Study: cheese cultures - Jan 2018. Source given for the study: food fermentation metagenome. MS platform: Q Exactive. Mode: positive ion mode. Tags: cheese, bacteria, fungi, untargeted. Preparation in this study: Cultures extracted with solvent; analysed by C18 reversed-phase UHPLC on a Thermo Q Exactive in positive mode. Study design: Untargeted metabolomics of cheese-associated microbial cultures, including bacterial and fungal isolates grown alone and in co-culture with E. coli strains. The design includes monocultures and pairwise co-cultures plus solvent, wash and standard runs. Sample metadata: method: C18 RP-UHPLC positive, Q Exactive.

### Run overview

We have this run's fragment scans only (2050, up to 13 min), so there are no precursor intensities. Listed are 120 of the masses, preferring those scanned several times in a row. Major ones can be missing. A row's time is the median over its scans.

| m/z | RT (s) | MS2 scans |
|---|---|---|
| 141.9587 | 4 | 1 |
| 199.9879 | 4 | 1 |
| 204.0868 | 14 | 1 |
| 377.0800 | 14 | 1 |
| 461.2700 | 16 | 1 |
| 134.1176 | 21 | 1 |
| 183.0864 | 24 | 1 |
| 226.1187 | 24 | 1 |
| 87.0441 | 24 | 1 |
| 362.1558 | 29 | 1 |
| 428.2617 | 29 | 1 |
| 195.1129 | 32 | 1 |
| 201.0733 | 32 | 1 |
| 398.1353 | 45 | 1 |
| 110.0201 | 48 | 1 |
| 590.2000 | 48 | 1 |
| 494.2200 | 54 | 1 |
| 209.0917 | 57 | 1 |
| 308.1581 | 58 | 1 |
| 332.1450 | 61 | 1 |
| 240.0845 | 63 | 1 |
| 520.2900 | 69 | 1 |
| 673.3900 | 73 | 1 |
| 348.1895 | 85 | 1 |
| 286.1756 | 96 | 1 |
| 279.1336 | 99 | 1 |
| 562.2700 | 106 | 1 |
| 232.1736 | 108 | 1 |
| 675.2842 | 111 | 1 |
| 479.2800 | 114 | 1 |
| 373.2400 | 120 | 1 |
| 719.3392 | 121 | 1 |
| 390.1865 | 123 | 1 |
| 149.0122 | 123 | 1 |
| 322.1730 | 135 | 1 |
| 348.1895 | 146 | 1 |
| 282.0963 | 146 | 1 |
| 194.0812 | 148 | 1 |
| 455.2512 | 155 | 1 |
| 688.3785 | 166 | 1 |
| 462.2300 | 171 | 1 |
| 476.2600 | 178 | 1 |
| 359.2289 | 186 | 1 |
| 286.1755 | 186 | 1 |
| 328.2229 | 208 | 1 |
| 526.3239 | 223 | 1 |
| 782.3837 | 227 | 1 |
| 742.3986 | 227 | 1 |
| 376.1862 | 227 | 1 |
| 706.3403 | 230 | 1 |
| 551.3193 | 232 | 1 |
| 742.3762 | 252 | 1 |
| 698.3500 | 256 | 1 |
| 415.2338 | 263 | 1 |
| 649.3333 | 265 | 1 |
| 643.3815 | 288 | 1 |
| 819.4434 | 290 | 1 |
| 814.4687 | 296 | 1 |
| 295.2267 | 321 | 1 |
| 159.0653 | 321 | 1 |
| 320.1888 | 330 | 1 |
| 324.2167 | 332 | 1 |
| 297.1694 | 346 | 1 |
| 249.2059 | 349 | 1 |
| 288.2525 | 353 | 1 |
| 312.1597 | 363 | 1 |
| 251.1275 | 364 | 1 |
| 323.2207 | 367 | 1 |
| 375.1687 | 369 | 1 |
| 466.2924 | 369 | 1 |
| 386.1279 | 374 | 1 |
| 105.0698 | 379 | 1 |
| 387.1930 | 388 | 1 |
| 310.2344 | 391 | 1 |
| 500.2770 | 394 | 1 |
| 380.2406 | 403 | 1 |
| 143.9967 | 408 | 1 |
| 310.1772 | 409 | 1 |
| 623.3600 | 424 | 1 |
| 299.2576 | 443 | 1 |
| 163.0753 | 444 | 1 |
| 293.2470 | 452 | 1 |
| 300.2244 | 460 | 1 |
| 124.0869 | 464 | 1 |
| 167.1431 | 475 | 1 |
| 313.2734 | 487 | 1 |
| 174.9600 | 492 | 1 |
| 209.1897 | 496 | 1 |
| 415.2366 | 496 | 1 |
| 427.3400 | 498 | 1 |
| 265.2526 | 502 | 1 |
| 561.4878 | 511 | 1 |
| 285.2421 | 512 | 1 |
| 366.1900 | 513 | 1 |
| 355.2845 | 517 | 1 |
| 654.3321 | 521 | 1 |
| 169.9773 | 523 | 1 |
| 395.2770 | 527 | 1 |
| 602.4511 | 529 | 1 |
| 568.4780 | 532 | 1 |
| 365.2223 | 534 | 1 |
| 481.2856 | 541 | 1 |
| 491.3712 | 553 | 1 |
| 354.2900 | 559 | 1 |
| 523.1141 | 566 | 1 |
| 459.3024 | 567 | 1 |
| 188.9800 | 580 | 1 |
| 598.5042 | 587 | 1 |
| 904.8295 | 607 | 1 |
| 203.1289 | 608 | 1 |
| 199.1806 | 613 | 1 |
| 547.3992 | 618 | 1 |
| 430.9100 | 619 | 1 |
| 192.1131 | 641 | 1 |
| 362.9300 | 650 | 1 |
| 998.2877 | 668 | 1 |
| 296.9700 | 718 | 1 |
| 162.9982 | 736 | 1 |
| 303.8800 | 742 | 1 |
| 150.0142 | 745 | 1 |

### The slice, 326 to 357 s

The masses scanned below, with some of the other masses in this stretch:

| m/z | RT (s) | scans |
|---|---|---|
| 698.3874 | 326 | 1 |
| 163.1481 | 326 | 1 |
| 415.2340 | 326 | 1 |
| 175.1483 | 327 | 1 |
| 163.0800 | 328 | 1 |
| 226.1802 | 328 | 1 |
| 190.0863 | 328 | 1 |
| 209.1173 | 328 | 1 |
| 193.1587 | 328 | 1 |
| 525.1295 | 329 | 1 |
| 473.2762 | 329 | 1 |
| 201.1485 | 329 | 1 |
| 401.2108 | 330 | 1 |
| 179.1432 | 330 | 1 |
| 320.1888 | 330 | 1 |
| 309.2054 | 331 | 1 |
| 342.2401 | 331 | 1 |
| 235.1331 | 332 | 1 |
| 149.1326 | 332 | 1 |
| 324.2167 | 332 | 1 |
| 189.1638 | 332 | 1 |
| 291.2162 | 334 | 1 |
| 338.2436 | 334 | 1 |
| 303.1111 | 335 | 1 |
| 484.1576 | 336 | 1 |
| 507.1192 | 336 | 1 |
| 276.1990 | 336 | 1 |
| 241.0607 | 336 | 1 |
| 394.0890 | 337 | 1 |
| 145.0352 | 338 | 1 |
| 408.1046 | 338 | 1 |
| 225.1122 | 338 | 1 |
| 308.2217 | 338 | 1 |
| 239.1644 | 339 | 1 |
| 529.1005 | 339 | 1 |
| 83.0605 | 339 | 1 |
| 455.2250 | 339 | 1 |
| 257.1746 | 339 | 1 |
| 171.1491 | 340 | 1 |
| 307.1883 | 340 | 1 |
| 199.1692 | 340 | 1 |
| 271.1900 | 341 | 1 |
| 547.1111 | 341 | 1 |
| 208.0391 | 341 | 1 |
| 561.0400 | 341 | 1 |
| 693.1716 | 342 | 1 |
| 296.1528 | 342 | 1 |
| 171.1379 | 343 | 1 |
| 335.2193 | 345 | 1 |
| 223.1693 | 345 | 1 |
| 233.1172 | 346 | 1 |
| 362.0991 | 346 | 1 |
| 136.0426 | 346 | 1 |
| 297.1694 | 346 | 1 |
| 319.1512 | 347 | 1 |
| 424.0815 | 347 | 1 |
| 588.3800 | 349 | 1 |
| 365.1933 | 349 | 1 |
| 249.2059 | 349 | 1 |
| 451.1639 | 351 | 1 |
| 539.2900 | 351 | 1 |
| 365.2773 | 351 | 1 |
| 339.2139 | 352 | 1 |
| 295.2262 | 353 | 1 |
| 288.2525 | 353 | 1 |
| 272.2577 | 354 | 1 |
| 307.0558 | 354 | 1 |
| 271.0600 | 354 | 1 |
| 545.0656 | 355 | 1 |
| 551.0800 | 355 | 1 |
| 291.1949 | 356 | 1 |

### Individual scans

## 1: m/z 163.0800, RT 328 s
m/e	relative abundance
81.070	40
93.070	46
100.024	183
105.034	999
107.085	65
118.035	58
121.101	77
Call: Formula: undetermined. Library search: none.

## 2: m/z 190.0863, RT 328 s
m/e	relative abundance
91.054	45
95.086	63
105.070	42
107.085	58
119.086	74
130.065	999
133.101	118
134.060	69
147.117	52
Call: Ion C11H12NO2+, likely [M+H]+ of C11H11NO2; structure open. Estimated probability 0.99.
Assigned peaks:
m/z 134.060 C8H8NO+
m/z 130.065 C9H8N+
m/z 119.086 C9H11+
m/z 107.085 C8H11+
m/z 105.070 C8H9+
m/z 91.054 C7H7+

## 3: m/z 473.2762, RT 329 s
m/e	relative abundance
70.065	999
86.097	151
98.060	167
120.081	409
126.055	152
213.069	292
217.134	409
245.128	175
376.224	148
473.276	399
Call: Ion C25H37N4O5+, likely [M+H]+ of C25H36N4O5; structure open. Estimated probability 0.99. Class: Polypeptides.
Possible structures for C25H36N4O5 [M+H]+ (probability):
CC(C)CC(NC(=O)C(Cc1ccccc1)NC(=O)C1CCCN1C(=O)C1CCCN1)C(=O)O (in silico): 16%
CCC(C)C(NC(=O)C(Cc1ccccc1)NC(=O)C1CCCN1C(=O)C1CCCN1)C(=O)O (in silico): 7%
other: 77%
Assigned peaks:
m/z 473.276 C25H37N4O5+ (precursor)
m/z 376.224 C20H30N3O4+
m/z 245.128 C14H17N2O2+
m/z 217.134 C13H17N2O+
m/z 213.069 C17H9+
m/z 126.055 C6H8NO2+
m/z 120.081 C8H10N+
m/z 98.060 C5H8NO+
m/z 86.097 C5H12N+
m/z 70.065 C4H8N+

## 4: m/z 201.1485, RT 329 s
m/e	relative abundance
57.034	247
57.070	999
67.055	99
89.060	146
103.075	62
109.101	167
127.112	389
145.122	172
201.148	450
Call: Composition C11H21O3+; not identified further. Estimated probability 1.00.
Assigned peaks:
m/z 201.148 C11H21O3+ (precursor)
m/z 145.122 C8H17O2+
m/z 127.112 C8H15O+
m/z 109.101 C8H13+
m/z 103.075 C5H11O2+
m/z 67.055 C5H7+
m/z 57.070 C4H9+
m/z 57.034 C3H5O+

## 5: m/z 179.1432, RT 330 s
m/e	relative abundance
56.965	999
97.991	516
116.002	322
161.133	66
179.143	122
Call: Best ion formula, uncertain: C12H19O+. The call may need more than this one scan. Some main peaks are unassigned, so the spectrum may be mixed.

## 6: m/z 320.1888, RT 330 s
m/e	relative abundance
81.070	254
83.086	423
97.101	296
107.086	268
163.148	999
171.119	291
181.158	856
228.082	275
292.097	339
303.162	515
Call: Composition C15H30NO4S+; not identified further. Estimated probability 1.00. Class: Carboxylic acids and derivatives.
Assigned peaks:
m/z 303.162 C15H27O4S+
m/z 181.158 C12H21O+
m/z 163.148 C12H19+
m/z 107.086 C8H11+
m/z 97.101 C7H13+
m/z 83.086 C6H11+
m/z 81.070 C6H9+

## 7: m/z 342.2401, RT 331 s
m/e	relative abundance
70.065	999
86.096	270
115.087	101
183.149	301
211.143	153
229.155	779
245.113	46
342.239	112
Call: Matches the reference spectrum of diprotin A. Formula C17H31N3O4, ion [M+H]+, structure C1CCC(C(=O)NC(C(=O)O)C(C)CC)N1C(=O)C(N)C(C)CC. Stereochemistry is not determined.
Assigned peaks:
m/z 342.239 C17H32N3O4+ (precursor)
m/z 229.155 C11H21N2O3+
m/z 211.143 C11H19N2O2+
m/z 183.149 C10H19N2O+
m/z 86.096 C5H12N+
m/z 70.065 C4H8N+

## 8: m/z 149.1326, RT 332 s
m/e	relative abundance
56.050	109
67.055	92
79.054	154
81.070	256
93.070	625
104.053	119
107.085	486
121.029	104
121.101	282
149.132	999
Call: Composition C11H17+; not identified further. Estimated probability 1.00.
Assigned peaks:
m/z 149.132 C11H17+ (precursor)
m/z 121.101 C9H13+
m/z 107.085 C8H11+
m/z 93.070 C7H9+
m/z 81.070 C6H9+
m/z 79.054 C6H7+
m/z 67.055 C5H7+

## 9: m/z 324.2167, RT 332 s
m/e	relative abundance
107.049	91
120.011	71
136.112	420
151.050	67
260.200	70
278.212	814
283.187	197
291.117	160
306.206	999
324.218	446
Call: Ion C18H30NO4+, likely [M+H]+ of C18H29NO4; structure open. Estimated probability 0.81.
Assigned peaks:
m/z 324.218 C18H30NO4+ (precursor)
m/z 306.206 C18H28NO3+
m/z 278.212 C17H28NO2+
m/z 260.200 C17H26NO+
m/z 136.112 C9H14N+
m/z 107.049 C7H7O+

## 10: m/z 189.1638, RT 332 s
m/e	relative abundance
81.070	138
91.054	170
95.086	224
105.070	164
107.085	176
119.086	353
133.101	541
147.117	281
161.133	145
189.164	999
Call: Mass differences fit C2H4 to 161.133, C3H6 to 147.117, C4H8 to 133.101. Low-mass fragments fit 161.133 C12H17+, 147.117 C11H15+, 133.101 C10H13+, 119.086 C9H11+, 107.085 C8H11+, 105.070 C8H9+, 95.086 C7H11+, 91.054 C7H7+, 81.070 C6H9+. Formula: undetermined. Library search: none.

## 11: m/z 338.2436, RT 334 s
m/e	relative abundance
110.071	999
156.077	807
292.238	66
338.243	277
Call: Level 2: C18H31N3O3 | [M+H]+ | C(=O)(O)C(Cc1c[nH]cn1)NC(=O)CCCCCCCCCCC Alternative with the same formula: His-C12:0.
Assigned peaks:
m/z 338.243 C18H32N3O3+ (precursor)
m/z 292.238 C17H30N3O+
m/z 156.077 C6H10N3O2+
m/z 110.071 C5H8N3+

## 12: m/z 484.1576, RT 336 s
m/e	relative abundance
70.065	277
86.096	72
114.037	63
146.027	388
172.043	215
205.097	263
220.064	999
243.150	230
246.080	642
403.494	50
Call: Low-mass fragments fit 86.096 C5H12N+, 70.065 C4H8N+. Formula: undetermined. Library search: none.

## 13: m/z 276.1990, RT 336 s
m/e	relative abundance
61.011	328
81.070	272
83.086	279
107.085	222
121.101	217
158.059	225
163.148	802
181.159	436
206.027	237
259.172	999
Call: Mass differences fit NH3 to 259.172. Tentative formulas, best first: C14H30NO2S+, score 0.85. Top candidate: [M+H]+ of C14H29NO2S. If C14H30NO2S+: fragment formulas: 259.172 C14H27O2S+, 181.159 C12H21O+, 163.148 C12H19+, 121.101 C9H13+, 107.085 C8H11+, 83.086 C6H11+, 81.070 C6H9+, 61.011 C2H5S+. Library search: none.

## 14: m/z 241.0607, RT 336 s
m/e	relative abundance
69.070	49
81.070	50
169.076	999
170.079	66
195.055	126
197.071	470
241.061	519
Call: Composition C13H9N2O3+; not identified further. Estimated probability 1.00.
Assigned peaks:
m/z 241.061 C13H9N2O3+ (precursor)
m/z 197.071 C12H9N2O+
m/z 195.055 C12H7N2O+
m/z 169.076 C11H9N2+

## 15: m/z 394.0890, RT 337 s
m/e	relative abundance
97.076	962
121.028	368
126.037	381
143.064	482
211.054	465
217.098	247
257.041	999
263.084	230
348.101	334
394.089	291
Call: Ion C17H20N3O4S2+, likely [M+H]+ of C17H19N3O4S2; structure open. Estimated probability 0.77.
Assigned peaks:
m/z 394.089 C17H20N3O4S2+ (precursor)
m/z 348.101 C16H18N3O4S+
m/z 263.084 C13H15N2O2S+
m/z 257.041 C10H13N2O2S2+
m/z 217.098 C12H13N2O2+
m/z 143.064 C6H11N2S+
m/z 126.037 C6H8NS+
m/z 121.028 C7H5O2+
m/z 97.076 C5H9N2+

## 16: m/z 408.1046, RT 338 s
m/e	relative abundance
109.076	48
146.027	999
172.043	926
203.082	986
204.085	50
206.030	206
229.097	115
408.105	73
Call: Ion C18H22N3O4S2+, likely [M+H]+ of C18H21N3O4S2; structure open. Estimated probability 0.73.
Assigned peaks:
m/z 408.105 C18H22N3O4S2+ (precursor)
m/z 229.097 C13H13N2O2+
m/z 206.030 C7H12NO2S2+
m/z 203.082 C11H11N2O2+
m/z 172.043 C7H10NO2S+
m/z 146.027 C5H8NO2S+
m/z 109.076 C6H9N2+

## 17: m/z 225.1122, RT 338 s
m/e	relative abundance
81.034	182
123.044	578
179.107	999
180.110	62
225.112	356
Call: Ion C12H17O4+, likely [M+H]+ of C12H16O4; structure open. Estimated probability 0.99.
Assigned peaks:
m/z 225.112 C12H17O4+ (precursor)
m/z 179.107 C11H15O2+
m/z 123.044 C7H7O2+
m/z 81.034 C5H5O+

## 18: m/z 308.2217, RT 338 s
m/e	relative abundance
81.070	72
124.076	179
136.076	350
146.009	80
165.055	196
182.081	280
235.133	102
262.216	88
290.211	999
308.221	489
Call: Ion C18H30NO3+, likely [M+H]+ of C18H29NO3; structure open. Estimated probability 0.78.
Assigned peaks:
m/z 308.221 C18H30NO3+ (precursor)
m/z 290.211 C18H28NO2+
m/z 262.216 C17H28NO+
m/z 235.133 C14H19O3+
m/z 182.081 C9H12NO3+
m/z 165.055 C9H9O3+
m/z 136.076 C8H10NO+
m/z 124.076 C7H10NO+
m/z 81.070 C6H9+

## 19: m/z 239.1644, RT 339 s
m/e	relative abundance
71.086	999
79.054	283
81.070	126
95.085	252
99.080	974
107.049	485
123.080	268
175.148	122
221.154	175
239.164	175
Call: Composition C14H23O3+; not identified further. Estimated probability 0.99.
Assigned peaks:
m/z 239.164 C14H23O3+ (precursor)
m/z 221.154 C14H21O2+
m/z 175.148 C13H19+
m/z 123.080 C8H11O+
m/z 107.049 C7H7O+
m/z 99.080 C6H11O+
m/z 95.085 C7H11+
m/z 81.070 C6H9+
m/z 79.054 C6H7+
m/z 71.086 C5H11+

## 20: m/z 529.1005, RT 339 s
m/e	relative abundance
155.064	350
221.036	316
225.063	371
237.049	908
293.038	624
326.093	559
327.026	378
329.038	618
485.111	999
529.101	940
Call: Ion C22H26N4NaO4S3+, likely [M+Na]+ of C22H26N4O4S3; structure open. Estimated probability 0.92.
Assigned peaks:
m/z 529.101 C22H26N4NaO4S3+ (precursor)
m/z 485.111 C21H26N4NaO2S3+
m/z 326.093 C15H17N3NaO2S+
m/z 225.063 C11H10N2NaO2+
m/z 155.064 C7H11N2S+

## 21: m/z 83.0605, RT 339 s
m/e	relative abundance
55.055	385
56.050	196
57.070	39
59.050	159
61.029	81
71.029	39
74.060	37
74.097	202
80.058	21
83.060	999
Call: Ion C4H7N2+, likely [M+H]+ of C4H6N2; structure open.

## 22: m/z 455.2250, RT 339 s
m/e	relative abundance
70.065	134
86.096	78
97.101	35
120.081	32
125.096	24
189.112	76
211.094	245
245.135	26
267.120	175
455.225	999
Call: Low-mass fragments fit 125.096 C8H13O+, 120.081 C8H10N+, 97.101 C7H13+, 86.096 C5H12N+, 70.065 C4H8N+. Formula: undetermined. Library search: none.

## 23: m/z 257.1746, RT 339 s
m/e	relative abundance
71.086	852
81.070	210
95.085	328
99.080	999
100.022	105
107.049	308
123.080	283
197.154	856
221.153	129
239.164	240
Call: Composition C14H25O4+; not identified further. Estimated probability 0.99.
Assigned peaks:
m/z 239.164 C14H23O3+
m/z 221.153 C14H21O2+
m/z 197.154 C12H21O2+
m/z 123.080 C8H11O+
m/z 107.049 C7H7O+
m/z 99.080 C6H11O+
m/z 95.085 C7H11+
m/z 81.070 C6H9+
m/z 71.086 C5H11+

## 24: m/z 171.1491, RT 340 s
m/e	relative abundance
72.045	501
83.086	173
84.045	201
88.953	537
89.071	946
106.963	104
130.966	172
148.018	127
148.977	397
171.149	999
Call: Composition C9H19N2O+; not identified further. Estimated probability 0.96.
Possible structures for C9H18N2O [M+H]+ (probability):
3-Cyclohexyl-1,1-dimethylurea, CN(C)C(=O)NC1CCCCC1: 37%
other: 63%
Assigned peaks:
m/z 171.149 C9H19N2O+ (precursor)
m/z 89.071 C3H9N2O+
m/z 84.045 C4H6NO+
m/z 83.086 C6H11+
m/z 72.045 C3H6NO+

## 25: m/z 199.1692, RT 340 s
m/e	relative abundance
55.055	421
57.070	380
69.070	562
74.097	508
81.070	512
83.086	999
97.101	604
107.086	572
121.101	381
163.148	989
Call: Composition C12H23O2+; not identified further. Estimated probability 1.00.
Assigned peaks:
m/z 163.148 C12H19+
m/z 121.101 C9H13+
m/z 107.086 C8H11+
m/z 97.101 C7H13+
m/z 83.086 C6H11+
m/z 81.070 C6H9+
m/z 69.070 C5H9+
m/z 57.070 C4H9+
m/z 55.055 C4H7+

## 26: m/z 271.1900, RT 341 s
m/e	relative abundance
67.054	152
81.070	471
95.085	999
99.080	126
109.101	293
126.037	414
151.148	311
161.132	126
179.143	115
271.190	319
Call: Ion C15H27O4+, likely [M+H]+ of C15H26O4; structure open. Estimated probability 0.86.
Assigned peaks:
m/z 271.190 C15H27O4+ (precursor)
m/z 179.143 C12H19O+
m/z 161.132 C12H17+
m/z 151.148 C11H19+
m/z 109.101 C8H13+
m/z 99.080 C6H11O+
m/z 95.085 C7H11+
m/z 81.070 C6H9+
m/z 67.054 C5H7+

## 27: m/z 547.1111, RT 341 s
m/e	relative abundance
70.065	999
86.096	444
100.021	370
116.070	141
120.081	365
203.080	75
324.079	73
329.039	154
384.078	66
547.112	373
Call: Ion C22H28N4NaO5S3+, likely [M+Na]+ of C22H28N4O5S3; structure open. Another ion of the same compound would help confirm this. Estimated probability 0.70.
Assigned peaks:
m/z 547.112 C22H28N4NaO5S3+ (precursor)
m/z 120.081 C8H10N+
m/z 116.070 C5H10NO2+
m/z 100.021 C4H6NS+
m/z 86.096 C5H12N+
m/z 70.065 C4H8N+

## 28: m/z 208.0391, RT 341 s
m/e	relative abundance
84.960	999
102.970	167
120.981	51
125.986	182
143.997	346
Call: Reads as calcium adduct ion (CaC7H10N3O2+). Estimated probability 0.80.

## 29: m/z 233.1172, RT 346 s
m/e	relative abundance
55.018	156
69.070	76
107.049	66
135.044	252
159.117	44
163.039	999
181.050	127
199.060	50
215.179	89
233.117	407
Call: Composition C14H17O3+; not identified further. Estimated probability 1.00.
Assigned peaks:
m/z 233.117 C14H17O3+ (precursor)
m/z 163.039 C9H7O3+
m/z 159.117 C12H15+
m/z 135.044 C8H7O2+
m/z 107.049 C7H7O+
m/z 69.070 C5H9+
m/z 55.018 C3H3O+

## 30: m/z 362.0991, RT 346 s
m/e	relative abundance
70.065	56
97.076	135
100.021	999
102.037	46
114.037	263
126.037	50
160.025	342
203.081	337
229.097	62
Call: Ion C17H20N3O2S2+, likely [M+H]+ of C17H19N3O2S2; structure open. Estimated probability 0.70.
Assigned peaks:
m/z 229.097 C13H13N2O2+
m/z 203.081 C11H11N2O2+
m/z 160.025 C6H10NS2+
m/z 126.037 C6H8NS+
m/z 114.037 C5H8NS+
m/z 102.037 C4H8NS+
m/z 100.021 C4H6NS+
m/z 97.076 C5H9N2+
m/z 70.065 C4H8N+

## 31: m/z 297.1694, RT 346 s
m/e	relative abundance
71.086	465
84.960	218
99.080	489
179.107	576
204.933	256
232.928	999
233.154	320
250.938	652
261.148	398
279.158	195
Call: Best ion formula, uncertain: C16H25O5+. Estimated probability 0.80.
Assigned peaks:
m/z 279.158 C16H23O4+
m/z 261.148 C16H21O3+
m/z 233.154 C15H21O2+
m/z 179.107 C11H15O2+
m/z 99.080 C6H11O+
m/z 71.086 C5H11+

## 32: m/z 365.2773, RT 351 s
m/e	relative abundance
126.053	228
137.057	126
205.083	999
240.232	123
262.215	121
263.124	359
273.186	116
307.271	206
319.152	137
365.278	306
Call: Best ion formula, uncertain: C19H38N2NaO3+.

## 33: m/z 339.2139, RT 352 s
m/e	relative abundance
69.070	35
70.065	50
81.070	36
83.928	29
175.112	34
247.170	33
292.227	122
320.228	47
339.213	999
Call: Low-mass fragments fit 81.070 C6H9+, 70.065 C4H8N+, 69.070 C5H9+. Formula: undetermined. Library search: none.

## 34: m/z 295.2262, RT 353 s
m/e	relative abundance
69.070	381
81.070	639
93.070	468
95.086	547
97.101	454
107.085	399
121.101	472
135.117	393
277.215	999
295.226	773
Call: Composition C18H31O3+; not identified further. Estimated probability 1.00.
Assigned peaks:
m/z 295.226 C18H31O3+ (precursor)
m/z 277.215 C18H29O2+
m/z 135.117 C10H15+
m/z 121.101 C9H13+
m/z 107.085 C8H11+
m/z 97.101 C7H13+
m/z 95.086 C7H11+
m/z 93.070 C7H9+
m/z 81.070 C6H9+
m/z 69.070 C5H9+

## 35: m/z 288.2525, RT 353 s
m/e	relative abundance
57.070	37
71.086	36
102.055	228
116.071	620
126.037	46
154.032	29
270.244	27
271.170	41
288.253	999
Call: Tentatively 2-(dodecylamino)-3-hydroxybutanoic acid, CCCCCCCCCCCCNC(C(=O)O)C(C)O or a related isomer (C16H33NO3, [M+H]+). Estimated probability 0.58.
Assigned peaks:
m/z 288.253 C16H34NO3+ (precursor)
m/z 270.244 C16H32NO2+
m/z 116.071 C5H10NO2+
m/z 102.055 C4H8NO2+
m/z 71.086 C5H11+
m/z 57.070 C4H9+

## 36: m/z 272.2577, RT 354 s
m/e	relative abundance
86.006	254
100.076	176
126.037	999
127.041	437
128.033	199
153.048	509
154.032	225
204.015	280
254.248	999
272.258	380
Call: Best ion formula, uncertain: C16H34NO2+. Some main peaks are unassigned, so the spectrum may be mixed.

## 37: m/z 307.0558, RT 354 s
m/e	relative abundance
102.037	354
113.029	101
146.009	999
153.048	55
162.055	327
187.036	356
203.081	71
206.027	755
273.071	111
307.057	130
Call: Best ion formula, uncertain: C14H15N2O2S2+. Estimated probability 0.50.
Assigned peaks:
m/z 307.057 C14H15N2O2S2+ (precursor)
m/z 206.027 C10H8NO2S+
m/z 203.081 C11H11N2O2+
m/z 187.036 C7H11N2S2+
m/z 162.055 C9H8NO2+
m/z 153.048 C7H9N2S+
m/z 146.009 C5H8NS2+
m/z 102.037 C4H8NS+

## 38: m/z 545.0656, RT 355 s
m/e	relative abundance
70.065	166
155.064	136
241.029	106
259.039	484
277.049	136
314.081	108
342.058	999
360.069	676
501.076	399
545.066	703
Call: Mass differences fit CO2 to 501.076. Low-mass fragments fit 70.065 C4H8N+. Formula: undetermined. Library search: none.

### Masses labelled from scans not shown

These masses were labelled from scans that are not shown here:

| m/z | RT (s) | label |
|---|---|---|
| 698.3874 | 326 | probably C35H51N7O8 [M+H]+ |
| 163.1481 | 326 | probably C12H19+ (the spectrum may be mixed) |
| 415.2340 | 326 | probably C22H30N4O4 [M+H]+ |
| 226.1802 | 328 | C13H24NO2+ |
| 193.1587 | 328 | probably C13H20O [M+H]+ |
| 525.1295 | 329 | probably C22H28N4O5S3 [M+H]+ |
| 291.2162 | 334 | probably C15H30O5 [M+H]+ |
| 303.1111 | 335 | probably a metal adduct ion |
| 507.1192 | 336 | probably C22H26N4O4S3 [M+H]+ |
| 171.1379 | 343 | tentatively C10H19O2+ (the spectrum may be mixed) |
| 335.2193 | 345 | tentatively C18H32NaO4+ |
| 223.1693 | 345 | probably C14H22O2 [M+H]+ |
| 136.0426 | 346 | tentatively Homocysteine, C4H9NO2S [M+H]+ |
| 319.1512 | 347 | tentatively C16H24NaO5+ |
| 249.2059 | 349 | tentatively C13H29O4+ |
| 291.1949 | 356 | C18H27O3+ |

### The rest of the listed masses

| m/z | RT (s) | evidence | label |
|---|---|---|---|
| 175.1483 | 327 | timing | probably [M+H-H2O]+ of the molecule that gives 193.1587 (C13H20O) |
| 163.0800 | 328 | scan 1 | unknown |
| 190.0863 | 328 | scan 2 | probably C11H11NO2 [M+H]+ |
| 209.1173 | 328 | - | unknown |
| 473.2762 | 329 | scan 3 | probably C25H36N4O5 [M+H]+ |
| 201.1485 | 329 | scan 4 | C11H21O3+ |
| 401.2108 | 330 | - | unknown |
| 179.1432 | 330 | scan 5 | tentatively C12H19O+ (the spectrum may be mixed) |
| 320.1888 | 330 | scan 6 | C15H30NO4S+ |
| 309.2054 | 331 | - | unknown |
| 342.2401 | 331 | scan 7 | putatively diprotin A or an isomer, C17H31N3O4 [M+H]+ |
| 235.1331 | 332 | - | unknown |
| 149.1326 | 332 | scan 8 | C11H17+ |
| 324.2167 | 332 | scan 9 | probably C18H29NO4 [M+H]+ |
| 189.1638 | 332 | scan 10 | unknown |
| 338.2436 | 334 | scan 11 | putatively CCCCCCCCCCCC(=O)NC(Cc1c[nH]cn1)C(=O)O or an isomer, C18H31N3O3 [M+H]+ |
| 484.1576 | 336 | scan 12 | unknown |
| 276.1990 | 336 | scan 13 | unknown |
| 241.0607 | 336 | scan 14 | C13H9N2O3+ |
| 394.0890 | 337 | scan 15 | probably C17H19N3O4S2 [M+H]+ |
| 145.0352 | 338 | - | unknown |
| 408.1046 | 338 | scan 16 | probably C18H21N3O4S2 [M+H]+ |
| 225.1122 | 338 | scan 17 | probably C12H16O4 [M+H]+ |
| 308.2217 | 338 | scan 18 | probably C18H29NO3 [M+H]+ |
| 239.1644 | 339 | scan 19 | C14H23O3+ |
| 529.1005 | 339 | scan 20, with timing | probably [M+Na]+ of the molecule that gives 507.1192 (C22H26N4O4S3) |
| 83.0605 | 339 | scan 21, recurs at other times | probably C4H6N2 [M+H]+ (perhaps background, or a peak's tail) |
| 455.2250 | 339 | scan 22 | unknown |
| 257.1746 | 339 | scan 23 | C14H25O4+ |
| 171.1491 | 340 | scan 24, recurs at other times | C9H19N2O+ (perhaps background, or a peak's tail) |
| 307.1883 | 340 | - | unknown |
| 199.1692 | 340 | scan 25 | C12H23O2+ |
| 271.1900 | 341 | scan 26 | probably C15H26O4 [M+H]+ |
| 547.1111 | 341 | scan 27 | probably C22H28N4O5S3 [M+Na]+ |
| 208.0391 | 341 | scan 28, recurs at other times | probably a calcium adduct ion (perhaps background, or a peak's tail) |
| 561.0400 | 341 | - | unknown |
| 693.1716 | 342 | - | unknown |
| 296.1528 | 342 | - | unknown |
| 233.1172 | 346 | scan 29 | C14H17O3+ |
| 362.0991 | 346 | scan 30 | probably C17H19N3O2S2 [M+H]+ |
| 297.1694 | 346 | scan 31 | tentatively C16H25O5+ |
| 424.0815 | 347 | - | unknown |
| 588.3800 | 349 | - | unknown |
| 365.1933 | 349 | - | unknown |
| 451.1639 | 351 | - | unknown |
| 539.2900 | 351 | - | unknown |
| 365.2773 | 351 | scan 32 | tentatively C19H38N2NaO3+ |
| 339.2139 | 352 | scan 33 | unknown |
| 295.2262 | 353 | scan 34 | C18H31O3+ |
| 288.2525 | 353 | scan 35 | tentatively 2-(dodecylamino)-3-hydroxybutanoic acid or an isomer, C16H33NO3 [M+H]+ |
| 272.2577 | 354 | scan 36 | tentatively C16H34NO2+ (the spectrum may be mixed) |
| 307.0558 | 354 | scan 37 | tentatively C14H15N2O2S2+ |
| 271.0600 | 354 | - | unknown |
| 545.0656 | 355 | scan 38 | unknown |
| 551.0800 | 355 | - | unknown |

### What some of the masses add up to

- At 328 s, 2 masses probably come from one molecule, C13H20O: 193.1587 [M+H]+ and 175.1483 [M+H-H2O]+.
- At 336 s, 2 masses probably come from one molecule, C22H26N4O4S3: 507.1192 [M+H]+ and 529.1005 [M+Na]+.